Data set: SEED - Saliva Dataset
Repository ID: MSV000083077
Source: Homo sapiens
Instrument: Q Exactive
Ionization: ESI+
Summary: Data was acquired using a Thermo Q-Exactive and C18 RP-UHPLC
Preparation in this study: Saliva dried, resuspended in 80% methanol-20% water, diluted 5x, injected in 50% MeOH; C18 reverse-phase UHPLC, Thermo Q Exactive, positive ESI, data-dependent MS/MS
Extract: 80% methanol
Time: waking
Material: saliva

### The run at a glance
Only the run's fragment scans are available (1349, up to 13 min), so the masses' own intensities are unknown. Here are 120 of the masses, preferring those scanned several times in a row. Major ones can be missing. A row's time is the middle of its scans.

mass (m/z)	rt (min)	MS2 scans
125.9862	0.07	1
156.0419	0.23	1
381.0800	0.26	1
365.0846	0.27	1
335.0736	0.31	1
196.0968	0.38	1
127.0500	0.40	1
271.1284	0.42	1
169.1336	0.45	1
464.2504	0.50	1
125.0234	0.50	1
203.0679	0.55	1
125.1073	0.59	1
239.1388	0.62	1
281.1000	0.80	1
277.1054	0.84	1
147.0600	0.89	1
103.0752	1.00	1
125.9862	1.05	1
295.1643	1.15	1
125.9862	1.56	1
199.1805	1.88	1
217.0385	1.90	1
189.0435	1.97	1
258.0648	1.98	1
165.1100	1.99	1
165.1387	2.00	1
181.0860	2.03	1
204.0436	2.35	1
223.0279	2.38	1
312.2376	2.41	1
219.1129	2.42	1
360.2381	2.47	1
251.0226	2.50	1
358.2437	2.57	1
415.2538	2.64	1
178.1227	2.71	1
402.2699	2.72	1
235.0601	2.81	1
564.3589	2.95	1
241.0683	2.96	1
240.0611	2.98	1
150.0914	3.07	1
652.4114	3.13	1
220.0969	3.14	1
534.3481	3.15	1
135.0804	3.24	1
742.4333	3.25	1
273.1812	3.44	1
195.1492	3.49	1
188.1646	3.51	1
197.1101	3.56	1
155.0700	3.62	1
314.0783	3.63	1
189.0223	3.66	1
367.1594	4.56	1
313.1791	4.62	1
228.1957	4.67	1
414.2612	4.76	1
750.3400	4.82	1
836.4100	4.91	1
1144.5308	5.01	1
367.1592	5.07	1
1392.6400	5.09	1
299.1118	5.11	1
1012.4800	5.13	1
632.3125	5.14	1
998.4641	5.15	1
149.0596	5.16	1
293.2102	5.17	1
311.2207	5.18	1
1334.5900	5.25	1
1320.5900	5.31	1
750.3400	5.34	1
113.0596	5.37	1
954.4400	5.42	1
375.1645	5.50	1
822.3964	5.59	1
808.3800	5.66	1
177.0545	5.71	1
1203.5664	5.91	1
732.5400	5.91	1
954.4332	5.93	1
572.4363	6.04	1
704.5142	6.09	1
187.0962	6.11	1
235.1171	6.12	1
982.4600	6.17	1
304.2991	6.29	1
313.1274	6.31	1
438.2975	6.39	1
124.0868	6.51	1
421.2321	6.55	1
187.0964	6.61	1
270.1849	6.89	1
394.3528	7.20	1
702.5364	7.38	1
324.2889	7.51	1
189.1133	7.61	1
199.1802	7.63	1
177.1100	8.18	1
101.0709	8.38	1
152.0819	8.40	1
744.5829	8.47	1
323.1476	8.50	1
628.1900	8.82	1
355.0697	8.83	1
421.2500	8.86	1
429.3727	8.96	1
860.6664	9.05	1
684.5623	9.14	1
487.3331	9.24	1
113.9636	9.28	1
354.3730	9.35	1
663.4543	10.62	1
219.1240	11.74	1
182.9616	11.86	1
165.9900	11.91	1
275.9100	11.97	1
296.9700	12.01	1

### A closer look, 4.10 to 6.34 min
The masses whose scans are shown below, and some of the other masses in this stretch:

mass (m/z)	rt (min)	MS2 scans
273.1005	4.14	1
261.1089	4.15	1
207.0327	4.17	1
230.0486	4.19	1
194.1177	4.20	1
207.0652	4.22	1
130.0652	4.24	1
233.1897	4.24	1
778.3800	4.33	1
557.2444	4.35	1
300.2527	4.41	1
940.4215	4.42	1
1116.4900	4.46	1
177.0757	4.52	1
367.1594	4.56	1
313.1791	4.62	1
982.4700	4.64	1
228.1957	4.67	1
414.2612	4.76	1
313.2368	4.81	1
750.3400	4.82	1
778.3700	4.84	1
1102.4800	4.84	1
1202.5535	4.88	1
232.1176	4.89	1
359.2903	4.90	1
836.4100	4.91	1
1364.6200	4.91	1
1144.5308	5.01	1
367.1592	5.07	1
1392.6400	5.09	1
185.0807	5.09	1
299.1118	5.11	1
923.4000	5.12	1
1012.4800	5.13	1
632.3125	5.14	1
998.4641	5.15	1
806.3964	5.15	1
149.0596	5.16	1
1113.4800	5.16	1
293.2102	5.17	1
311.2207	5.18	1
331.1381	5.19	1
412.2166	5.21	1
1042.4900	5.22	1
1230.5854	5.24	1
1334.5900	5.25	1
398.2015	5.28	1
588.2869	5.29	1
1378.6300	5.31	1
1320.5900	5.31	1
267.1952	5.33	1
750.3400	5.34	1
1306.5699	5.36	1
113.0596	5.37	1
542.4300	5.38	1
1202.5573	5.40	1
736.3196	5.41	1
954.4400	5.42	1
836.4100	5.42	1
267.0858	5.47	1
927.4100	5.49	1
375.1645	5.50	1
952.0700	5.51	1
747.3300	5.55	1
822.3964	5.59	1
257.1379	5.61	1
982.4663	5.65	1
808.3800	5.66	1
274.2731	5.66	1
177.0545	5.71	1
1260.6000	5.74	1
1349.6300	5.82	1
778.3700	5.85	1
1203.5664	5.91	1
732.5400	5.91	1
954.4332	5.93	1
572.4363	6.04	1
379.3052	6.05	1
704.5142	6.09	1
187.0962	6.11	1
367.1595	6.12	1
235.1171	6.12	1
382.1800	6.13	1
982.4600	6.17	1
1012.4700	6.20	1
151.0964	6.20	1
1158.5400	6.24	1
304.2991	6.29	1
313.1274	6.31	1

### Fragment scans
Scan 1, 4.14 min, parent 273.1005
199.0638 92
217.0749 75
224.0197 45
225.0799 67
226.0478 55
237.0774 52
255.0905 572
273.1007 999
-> Reads as metal adduct ion. (p = 0.69)

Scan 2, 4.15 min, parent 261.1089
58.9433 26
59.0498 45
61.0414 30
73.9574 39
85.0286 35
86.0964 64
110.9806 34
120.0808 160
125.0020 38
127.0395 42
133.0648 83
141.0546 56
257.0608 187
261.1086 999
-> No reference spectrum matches. Formula: undetermined. Small ions: 141.0546 C7H9O3+, 127.0395 C6H7O3+, 86.0964 C5H12N+, 85.0286 C4H5O2+, 59.0498 C3H7O+.

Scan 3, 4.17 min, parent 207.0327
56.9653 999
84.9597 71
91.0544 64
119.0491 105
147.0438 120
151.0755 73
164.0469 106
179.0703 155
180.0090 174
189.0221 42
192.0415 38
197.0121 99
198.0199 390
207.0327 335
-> Likely calcium adduct ion: CaC9H11O3+. (p = 0.95)

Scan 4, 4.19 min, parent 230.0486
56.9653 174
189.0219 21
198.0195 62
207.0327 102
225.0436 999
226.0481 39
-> Reads as siloxane background ion. (p = 0.95)

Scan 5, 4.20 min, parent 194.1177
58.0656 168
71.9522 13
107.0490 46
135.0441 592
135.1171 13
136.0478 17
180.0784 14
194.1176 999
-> [M]+ of C11H16NO2; best candidate, uncertain: (4-carboxyphenyl)methyl-trimethylazanium, C[N+](C)(C)Cc1ccc(C(=O)O)cc1. (p = 0.57).
Peaks: 194.1176: C11H16NO2+ (precursor); 135.0441: C8H7O2+ (loss of C3H9N); 107.0490: C7H7O+ (loss of C4H9NO); 58.0656: C3H8N+
Structure candidates for C11H16NO2 [M]+, most likely first: (4-carboxyphenyl)methyl-trimethylazanium, C[N+](C)(C)Cc1ccc(C(=O)O)cc1 0.57; (3-carboxyphenyl)methyl-trimethylazanium, C[N+](C)(C)Cc1cccc(C(=O)O)c1 0.06; something else 0.37

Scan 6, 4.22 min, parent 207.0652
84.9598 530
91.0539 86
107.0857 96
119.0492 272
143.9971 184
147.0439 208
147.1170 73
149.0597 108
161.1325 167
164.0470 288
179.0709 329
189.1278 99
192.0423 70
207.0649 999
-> C11H11O4+; most likely C11H10O4 as [M+H]+. No structure assigned. (p = 0.89).
Peaks: 207.0649: C11H11O4+ (precursor); 192.0423: C10H8O4+•; 179.0709: C10H11O3+ (loss of CO); 164.0470: C9H8O3+•; 149.0597: C9H9O2+ (loss of C2H2O2); 147.0439: C9H7O2+ (loss of C2H4O2); 119.0492: C8H7O+ (loss of C3H4O3); 107.0857: C8H11+ (loss of C3O4); 91.0539: C7H7+

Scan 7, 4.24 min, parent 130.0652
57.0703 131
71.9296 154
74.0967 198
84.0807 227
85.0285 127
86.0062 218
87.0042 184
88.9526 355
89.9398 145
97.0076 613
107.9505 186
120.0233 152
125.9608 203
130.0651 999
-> Tentative composition C9H8N+. Much of the strong signal is not assigned to this ion.

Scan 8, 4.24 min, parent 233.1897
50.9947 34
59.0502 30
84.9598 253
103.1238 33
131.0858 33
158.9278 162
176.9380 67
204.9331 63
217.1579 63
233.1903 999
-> Tentative composition C16H25O+. The call may need more than this one scan.

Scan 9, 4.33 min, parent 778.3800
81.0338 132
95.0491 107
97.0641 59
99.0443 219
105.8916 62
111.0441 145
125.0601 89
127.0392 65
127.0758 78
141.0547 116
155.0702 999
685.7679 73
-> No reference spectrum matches. Formula: undetermined. Small ions: 155.0702 C8H11O3+, 141.0547 C7H9O3+, 127.0758 C7H11O2+, 127.0392 C6H7O3+, 125.0601 C7H9O2+, 111.0441 C6H7O2+, 99.0443 C5H7O2+, 95.0491 C6H7O+, 81.0338 C5H5O+.

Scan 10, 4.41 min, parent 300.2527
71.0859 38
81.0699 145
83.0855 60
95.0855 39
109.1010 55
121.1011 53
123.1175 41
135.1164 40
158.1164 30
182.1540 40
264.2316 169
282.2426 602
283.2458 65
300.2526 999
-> C17H34NO3+; most likely C17H33NO3 as [M+H]+. No structure assigned. (p = 0.93).
Peaks: 300.2526: C17H34NO3+ (precursor); 282.2426: C17H32NO2+ (loss of H2O); 264.2316: C17H30NO+ (loss of 2 H2O); 182.1540: C11H20NO+; 135.1164: C10H15+; 123.1175: C9H15+; 121.1011: C9H13+; 109.1010: C8H13+; 95.0855: C7H11+; 83.0855: C6H11+; 81.0699: C6H9+; 71.0859: C5H11+

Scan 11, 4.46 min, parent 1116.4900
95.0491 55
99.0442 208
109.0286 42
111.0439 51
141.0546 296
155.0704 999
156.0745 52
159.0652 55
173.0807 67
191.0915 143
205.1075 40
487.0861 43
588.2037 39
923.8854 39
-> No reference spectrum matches. Formula: undetermined. Small ions: 159.0652 C7H11O4+, 155.0704 C8H11O3+, 141.0546 C7H9O3+, 111.0439 C6H7O2+, 99.0442 C5H7O2+, 95.0491 C6H7O+.

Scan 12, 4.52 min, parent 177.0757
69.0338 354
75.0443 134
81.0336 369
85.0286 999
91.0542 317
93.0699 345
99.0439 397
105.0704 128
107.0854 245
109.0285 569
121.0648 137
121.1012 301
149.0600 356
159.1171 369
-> Composition C7H13O5+; not identified further. (p = 0.99).
Peaks: 109.0285: C6H5O2+; 99.0439: C5H7O2+ (loss of C2H6O3); 85.0286: C4H5O2+ (loss of C3H8O3); 81.0336: C5H5O+; 75.0443: C3H7O2+; 69.0338: C4H5O+
Structure candidates, most likely first: 4-methoxy-6,8-dioxabicyclo[3.2.1]octane-2,3-diol, COC1C2OCC(O2)C(O)C1O as [M+H]+ 0.19; 2-methoxy-6,8-dioxabicyclo[3.2.1]octane-3,4-diol, COC1C2COC(O2)C(O)C1O as [M+H]+ 0.04; 3-methoxy-6,8-dioxabicyclo[3.2.1]octane-2,4-diol, COC1C(O)C2COC(O2)C1O as [M+H]+ 0.04; 6-O-Methyl-galactopyranose, COCC1OC(O)C(O)C(O)C1O as [M+H-H2O]+ 0.04; 5-methoxy-7-oxabicyclo[4.1.0]heptane-2,3,4-triol, COC1C(O)C(O)C(O)C2OC12 as [M+H]+ 0.04; something else 0.65

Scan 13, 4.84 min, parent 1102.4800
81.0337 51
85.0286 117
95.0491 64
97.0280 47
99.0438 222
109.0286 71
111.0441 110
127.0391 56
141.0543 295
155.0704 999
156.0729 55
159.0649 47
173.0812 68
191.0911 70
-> C44H80NO30+; most likely C22H38O15 as [2M+NH4]+. No structure assigned. This ion alone may not settle the call. (p = 0.77).
Peaks: 191.0911: C8H15O5+; 173.0812: C8H13O4+; 159.0649: C7H11O4+; 155.0704: C8H11O3+; 141.0543: C7H9O3+; 127.0391: C6H7O3+; 111.0441: C6H7O2+; 109.0286: C6H5O2+; 99.0438: C5H7O2+; 97.0280: C5H5O2+; 95.0491: C6H7O+; 85.0286: C4H5O2+; 81.0337: C5H5O+

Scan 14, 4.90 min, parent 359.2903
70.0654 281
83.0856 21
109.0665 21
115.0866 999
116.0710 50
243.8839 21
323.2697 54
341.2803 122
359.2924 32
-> [M+H]+ of C19H38N2O4; probably 3-hydroxytetradecanoyl ornithine, CCCCCCCCCCCC(O)CC(=O)NC(CCCN)C(=O)O or a near isomer. (p = 0.83). Likely class: Carboxylic acids and derivatives.
Peaks: 359.2924: C19H39N2O4+ (precursor); 341.2803: C19H37N2O3+ (loss of H2O); 323.2697: C19H35N2O2+ (loss of 2 H2O); 116.0710: C5H10NO2+; 115.0866: C5H11N2O+; 70.0654: C4H8N+

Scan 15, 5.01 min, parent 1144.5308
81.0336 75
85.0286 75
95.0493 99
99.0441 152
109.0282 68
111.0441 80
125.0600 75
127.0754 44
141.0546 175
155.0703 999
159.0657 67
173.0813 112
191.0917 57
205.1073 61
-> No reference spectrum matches. Formula: undetermined. Small ions: 155.0703 C8H11O3+, 141.0546 C7H9O3+, 125.0600 C7H9O2+, 111.0441 C6H7O2+, 109.0282 C6H5O2+, 99.0441 C5H7O2+, 95.0493 C6H7O+, 85.0286 C4H5O2+, 81.0336 C5H5O+.

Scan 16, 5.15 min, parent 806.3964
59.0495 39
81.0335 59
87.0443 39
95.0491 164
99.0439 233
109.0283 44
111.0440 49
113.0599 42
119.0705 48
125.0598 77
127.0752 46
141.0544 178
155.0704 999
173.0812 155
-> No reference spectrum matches. Formula: undetermined. Small ions: 173.0812 C8H13O4+, 155.0704 C8H11O3+, 141.0544 C7H9O3+, 125.0598 C7H9O2+, 99.0439 C5H7O2+, 95.0491 C6H7O+, 81.0335 C5H5O+.

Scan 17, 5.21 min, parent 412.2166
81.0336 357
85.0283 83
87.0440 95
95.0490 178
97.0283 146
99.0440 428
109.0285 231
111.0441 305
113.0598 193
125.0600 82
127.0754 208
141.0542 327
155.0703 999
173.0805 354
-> C17H34NO10+; most likely C17H30O10 as [M+NH4]+. No structure assigned. (p = 0.86).
Peaks: 173.0805: C8H13O4+; 155.0703: C8H11O3+; 141.0542: C7H9O3+; 127.0754: C7H11O2+; 125.0600: C7H9O2+; 113.0598: C6H9O2+; 111.0441: C6H7O2+; 109.0285: C6H5O2+; 99.0440: C5H7O2+; 97.0283: C5H5O2+; 95.0490: C6H7O+; 87.0440: C4H7O2+; 85.0283: C4H5O2+; 81.0336: C5H5O+

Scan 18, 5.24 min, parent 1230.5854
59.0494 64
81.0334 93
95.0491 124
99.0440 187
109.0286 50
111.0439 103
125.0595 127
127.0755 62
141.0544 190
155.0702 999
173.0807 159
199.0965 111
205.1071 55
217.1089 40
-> Tentative composition C59H92NO26+. (p = 0.69).
Peaks: 205.1071: C9H17O5+; 199.0965: C10H15O4+; 173.0807: C8H13O4+; 155.0702: C8H11O3+; 141.0544: C7H9O3+; 127.0755: C7H11O2+; 125.0595: C7H9O2+; 111.0439: C6H7O2+; 109.0286: C6H5O2+; 99.0440: C5H7O2+; 95.0491: C6H7O+; 81.0334: C5H5O+; 59.0494: C3H7O+

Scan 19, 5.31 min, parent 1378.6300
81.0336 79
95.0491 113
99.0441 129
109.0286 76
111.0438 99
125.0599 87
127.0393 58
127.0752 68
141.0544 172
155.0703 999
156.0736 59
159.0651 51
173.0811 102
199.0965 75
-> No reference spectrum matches. Formula: undetermined. Small ions: 173.0811 C8H13O4+, 159.0651 C7H11O4+, 155.0703 C8H11O3+, 141.0544 C7H9O3+, 127.0752 C7H11O2+, 127.0393 C6H7O3+, 125.0599 C7H9O2+, 111.0438 C6H7O2+, 109.0286 C6H5O2+, 99.0441 C5H7O2+, 95.0491 C6H7O+, 81.0336 C5H5O+.

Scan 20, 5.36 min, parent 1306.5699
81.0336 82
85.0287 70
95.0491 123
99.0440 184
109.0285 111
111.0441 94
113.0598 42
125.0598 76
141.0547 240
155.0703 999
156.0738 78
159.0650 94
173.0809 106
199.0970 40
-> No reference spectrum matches. Formula: undetermined. Small ions: 173.0809 C8H13O4+, 155.0703 C8H11O3+, 141.0547 C7H9O3+, 125.0598 C7H9O2+, 111.0441 C6H7O2+, 109.0285 C6H5O2+, 99.0440 C5H7O2+, 95.0491 C6H7O+, 85.0287 C4H5O2+, 81.0336 C5H5O+.

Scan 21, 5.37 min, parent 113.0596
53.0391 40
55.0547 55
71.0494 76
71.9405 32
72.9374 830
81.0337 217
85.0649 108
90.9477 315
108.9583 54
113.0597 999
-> C6H9O2+; most likely C6H8O2 as [M+H]+. No structure assigned.

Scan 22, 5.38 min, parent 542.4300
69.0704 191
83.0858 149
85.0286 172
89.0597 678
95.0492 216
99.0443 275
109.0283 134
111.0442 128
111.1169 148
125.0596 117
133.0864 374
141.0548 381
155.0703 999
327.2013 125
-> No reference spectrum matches. Formula: undetermined. Small ions: 155.0703 C8H11O3+, 141.0548 C7H9O3+, 133.0864 C6H13O3+, 125.0596 C7H9O2+, 111.1169 C8H15+, 111.0442 C6H7O2+, 109.0283 C6H5O2+, 99.0443 C5H7O2+, 95.0492 C6H7O+, 89.0597 C4H9O2+, 85.0286 C4H5O2+, 83.0858 C6H11+, 69.0704 C5H9+.

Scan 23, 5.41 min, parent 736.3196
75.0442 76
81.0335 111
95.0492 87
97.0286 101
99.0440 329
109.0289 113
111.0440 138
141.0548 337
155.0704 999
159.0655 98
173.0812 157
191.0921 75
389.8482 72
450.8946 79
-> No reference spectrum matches. Ranked ion formulas (unconfirmed): C36H50NO15+, score 0.09. Small ions: 159.0655 C7H11O4+, 155.0704 C8H11O3+, 141.0548 C7H9O3+, 111.0440 C6H7O2+, 109.0289 C6H5O2+, 99.0440 C5H7O2+, 97.0286 C5H5O2+, 95.0492 C6H7O+, 81.0335 C5H5O+, 75.0442 C3H7O2+.

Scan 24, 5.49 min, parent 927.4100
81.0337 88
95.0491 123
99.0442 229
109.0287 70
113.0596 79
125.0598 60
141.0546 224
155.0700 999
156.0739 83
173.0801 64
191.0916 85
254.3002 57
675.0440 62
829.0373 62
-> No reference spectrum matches. Formula: undetermined. Small ions: 155.0700 C8H11O3+, 141.0546 C7H9O3+, 125.0598 C7H9O2+, 113.0596 C6H9O2+, 109.0287 C6H5O2+, 99.0442 C5H7O2+, 95.0491 C6H7O+, 81.0337 C5H5O+.

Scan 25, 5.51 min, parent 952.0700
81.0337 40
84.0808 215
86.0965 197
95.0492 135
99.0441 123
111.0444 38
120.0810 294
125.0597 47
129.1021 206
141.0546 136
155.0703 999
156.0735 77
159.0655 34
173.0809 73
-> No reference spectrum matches. Formula: undetermined. Small ions: 173.0809 C8H13O4+, 155.0703 C8H11O3+, 141.0546 C7H9O3+, 129.1021 C6H13N2O+, 120.0810 C8H10N+, 99.0441 C5H7O2+, 95.0492 C6H7O+, 86.0965 C5H12N+, 84.0808 C5H10N+.

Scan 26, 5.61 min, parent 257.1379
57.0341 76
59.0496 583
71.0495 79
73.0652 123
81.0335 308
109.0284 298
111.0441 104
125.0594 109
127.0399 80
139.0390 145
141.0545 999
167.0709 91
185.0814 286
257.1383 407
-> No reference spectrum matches. Ranked ion formulas (unconfirmed): C13H21O5+, score 0.73. Top candidate: [M+H]+ of C13H20O5. If C13H21O5+: assigned ions: 185.0814 C9H13O4+, 167.0709 C9H11O3+, 141.0545 C7H9O3+, 139.0390 C7H7O3+, 127.0399 C6H7O3+, 125.0594 C7H9O2+, 111.0441 C6H7O2+, 109.0284 C6H5O2+, 81.0335 C5H5O+, 73.0652 C4H9O+, 71.0495 C4H7O+, 59.0496 C3H7O+, 57.0341 C3H5O+.

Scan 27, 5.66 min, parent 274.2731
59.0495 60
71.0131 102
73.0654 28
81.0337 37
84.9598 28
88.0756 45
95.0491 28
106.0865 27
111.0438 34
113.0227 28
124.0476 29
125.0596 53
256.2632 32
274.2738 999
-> Tentative composition C16H36NO2+. A better scan would help confirm this.

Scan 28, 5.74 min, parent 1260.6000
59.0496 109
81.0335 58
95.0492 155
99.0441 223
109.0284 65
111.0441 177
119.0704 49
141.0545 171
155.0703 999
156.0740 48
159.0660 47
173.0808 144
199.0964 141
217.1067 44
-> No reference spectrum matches. Formula: undetermined. Small ions: 155.0703 C8H11O3+, 141.0545 C7H9O3+, 111.0441 C6H7O2+, 109.0284 C6H5O2+, 99.0441 C5H7O2+, 95.0492 C6H7O+, 81.0335 C5H5O+, 59.0496 C3H7O+.

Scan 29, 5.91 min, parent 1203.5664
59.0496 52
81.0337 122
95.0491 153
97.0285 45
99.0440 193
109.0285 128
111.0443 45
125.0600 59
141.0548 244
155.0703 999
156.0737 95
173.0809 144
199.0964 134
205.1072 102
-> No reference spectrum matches. Formula: undetermined. Small ions: 173.0809 C8H13O4+, 155.0703 C8H11O3+, 141.0548 C7H9O3+, 125.0600 C7H9O2+, 109.0285 C6H5O2+, 99.0440 C5H7O2+, 95.0491 C6H7O+, 81.0337 C5H5O+, 59.0496 C3H7O+.

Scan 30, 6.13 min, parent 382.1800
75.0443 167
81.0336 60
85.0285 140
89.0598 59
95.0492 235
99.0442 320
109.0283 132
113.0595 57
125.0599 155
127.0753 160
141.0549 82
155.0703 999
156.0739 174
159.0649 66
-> Composition C16H29O10+; not identified further. The selected precursor is its M+1 isotope peak. (p = 0.96)

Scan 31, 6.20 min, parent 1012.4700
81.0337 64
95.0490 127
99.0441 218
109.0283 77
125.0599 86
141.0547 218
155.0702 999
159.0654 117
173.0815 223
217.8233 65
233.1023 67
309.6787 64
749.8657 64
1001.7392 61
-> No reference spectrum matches. Formula: undetermined. Small ions: 159.0654 C7H11O4+, 155.0702 C8H11O3+, 141.0547 C7H9O3+, 125.0599 C7H9O2+, 109.0283 C6H5O2+, 99.0441 C5H7O2+, 95.0490 C6H7O+, 81.0337 C5H5O+.

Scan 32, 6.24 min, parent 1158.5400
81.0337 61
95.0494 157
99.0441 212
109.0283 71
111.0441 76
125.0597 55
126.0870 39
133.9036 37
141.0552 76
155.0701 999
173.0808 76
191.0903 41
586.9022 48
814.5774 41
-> Tentative composition C48H88NO30+. (p = 0.58).
Peaks: 173.0808: C8H13O4+; 155.0701: C8H11O3+; 141.0552: C7H9O3+; 125.0597: C7H9O2+; 111.0441: C6H7O2+; 109.0283: C6H5O2+; 99.0441: C5H7O2+; 95.0494: C6H7O+; 81.0337: C5H5O+

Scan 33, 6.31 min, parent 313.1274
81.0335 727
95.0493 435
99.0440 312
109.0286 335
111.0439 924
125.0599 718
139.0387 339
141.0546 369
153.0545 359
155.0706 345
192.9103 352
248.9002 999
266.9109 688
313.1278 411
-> Tentative composition C15H21O7+. (p = 0.56).
Peaks: 313.1278: C15H21O7+ (precursor); 155.0706: C8H11O3+; 153.0545: C8H9O3+; 141.0546: C7H9O3+; 139.0387: C7H7O3+; 125.0599: C7H9O2+; 111.0439: C6H7O2+; 109.0286: C6H5O2+; 99.0440: C5H7O2+; 95.0493: C6H7O+; 81.0335: C5H5O+

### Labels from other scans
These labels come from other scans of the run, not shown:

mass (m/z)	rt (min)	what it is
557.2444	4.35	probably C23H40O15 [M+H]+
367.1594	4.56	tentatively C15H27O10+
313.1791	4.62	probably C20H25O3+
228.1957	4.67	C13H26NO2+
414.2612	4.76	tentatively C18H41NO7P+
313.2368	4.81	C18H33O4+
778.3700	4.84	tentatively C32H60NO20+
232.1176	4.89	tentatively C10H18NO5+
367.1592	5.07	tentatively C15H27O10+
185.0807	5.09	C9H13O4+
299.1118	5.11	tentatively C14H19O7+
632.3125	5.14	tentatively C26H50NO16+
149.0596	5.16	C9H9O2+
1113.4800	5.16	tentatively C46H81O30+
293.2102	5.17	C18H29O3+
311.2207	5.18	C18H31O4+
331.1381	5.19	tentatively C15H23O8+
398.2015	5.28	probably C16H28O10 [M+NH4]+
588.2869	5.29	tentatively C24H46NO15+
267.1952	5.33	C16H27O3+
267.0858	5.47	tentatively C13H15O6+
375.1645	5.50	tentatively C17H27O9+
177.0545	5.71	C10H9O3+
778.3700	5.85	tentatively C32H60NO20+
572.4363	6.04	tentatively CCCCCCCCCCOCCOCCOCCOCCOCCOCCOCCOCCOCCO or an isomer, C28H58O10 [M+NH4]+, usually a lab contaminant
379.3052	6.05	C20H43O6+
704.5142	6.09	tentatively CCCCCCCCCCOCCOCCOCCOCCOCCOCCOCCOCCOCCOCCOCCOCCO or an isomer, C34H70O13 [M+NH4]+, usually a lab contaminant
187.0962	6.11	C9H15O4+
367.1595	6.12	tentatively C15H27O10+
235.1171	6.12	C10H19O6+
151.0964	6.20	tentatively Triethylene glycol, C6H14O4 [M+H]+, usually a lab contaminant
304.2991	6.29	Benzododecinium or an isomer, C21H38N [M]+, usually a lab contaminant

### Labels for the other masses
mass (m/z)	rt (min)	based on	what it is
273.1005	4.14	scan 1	probably a metal adduct ion
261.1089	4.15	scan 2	not assigned
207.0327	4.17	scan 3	probably a calcium adduct ion
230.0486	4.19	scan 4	probably a siloxane background ion
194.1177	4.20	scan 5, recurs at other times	tentatively (4-carboxyphenyl)methyl-trimethylazanium, C11H16NO2 [M]+, usually a lab contaminant (perhaps background, or a peak's tail)
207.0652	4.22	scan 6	probably C11H10O4 [M+H]+
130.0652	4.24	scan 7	tentatively C9H8N+ (the spectrum may be mixed)
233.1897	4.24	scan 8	tentatively C16H25O+
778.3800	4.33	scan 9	not assigned
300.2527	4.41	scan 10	probably C17H33NO3 [M+H]+
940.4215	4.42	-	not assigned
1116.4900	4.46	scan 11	not assigned
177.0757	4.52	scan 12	C7H13O5+
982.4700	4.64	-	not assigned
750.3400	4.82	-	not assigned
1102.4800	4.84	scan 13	probably C22H38O15 [2M+NH4]+
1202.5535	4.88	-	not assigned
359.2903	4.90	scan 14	likely 3-hydroxytetradecanoyl ornithine or an isomer, C19H38N2O4 [M+H]+
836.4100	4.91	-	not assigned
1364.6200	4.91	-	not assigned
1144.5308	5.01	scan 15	not assigned
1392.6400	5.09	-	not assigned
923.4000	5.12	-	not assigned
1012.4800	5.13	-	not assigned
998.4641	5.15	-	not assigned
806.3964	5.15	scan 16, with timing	probably [2M+NH4]+ of the molecule that gives 412.2166 (C17H30O10)
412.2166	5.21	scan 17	probably C17H30O10 [M+NH4]+
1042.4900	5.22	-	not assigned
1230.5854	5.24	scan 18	tentatively C59H92NO26+
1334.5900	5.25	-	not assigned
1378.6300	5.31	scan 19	not assigned
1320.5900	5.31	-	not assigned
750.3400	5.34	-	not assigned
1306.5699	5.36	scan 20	not assigned
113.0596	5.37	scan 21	probably C6H8O2 [M+H]+
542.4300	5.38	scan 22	not assigned
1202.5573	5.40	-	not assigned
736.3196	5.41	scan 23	not assigned
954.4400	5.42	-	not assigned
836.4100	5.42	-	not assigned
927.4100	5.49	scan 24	not assigned
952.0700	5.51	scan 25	not assigned
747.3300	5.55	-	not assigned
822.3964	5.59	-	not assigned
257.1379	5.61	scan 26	not assigned
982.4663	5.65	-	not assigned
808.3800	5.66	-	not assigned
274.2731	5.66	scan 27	tentatively C16H36NO2+
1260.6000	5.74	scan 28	not assigned
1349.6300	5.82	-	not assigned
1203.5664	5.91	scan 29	not assigned
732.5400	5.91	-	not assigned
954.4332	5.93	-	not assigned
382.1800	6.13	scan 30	perhaps an isotope peak of C16H29O10+
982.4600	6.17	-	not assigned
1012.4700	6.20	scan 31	not assigned
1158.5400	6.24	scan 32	tentatively C48H88NO30+
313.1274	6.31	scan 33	tentatively C15H21O7+

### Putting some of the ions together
- At 5.21 min, 2 masses probably come from one molecule, C17H30O10: 412.2166 [M+NH4]+ and 806.3964 [2M+NH4]+.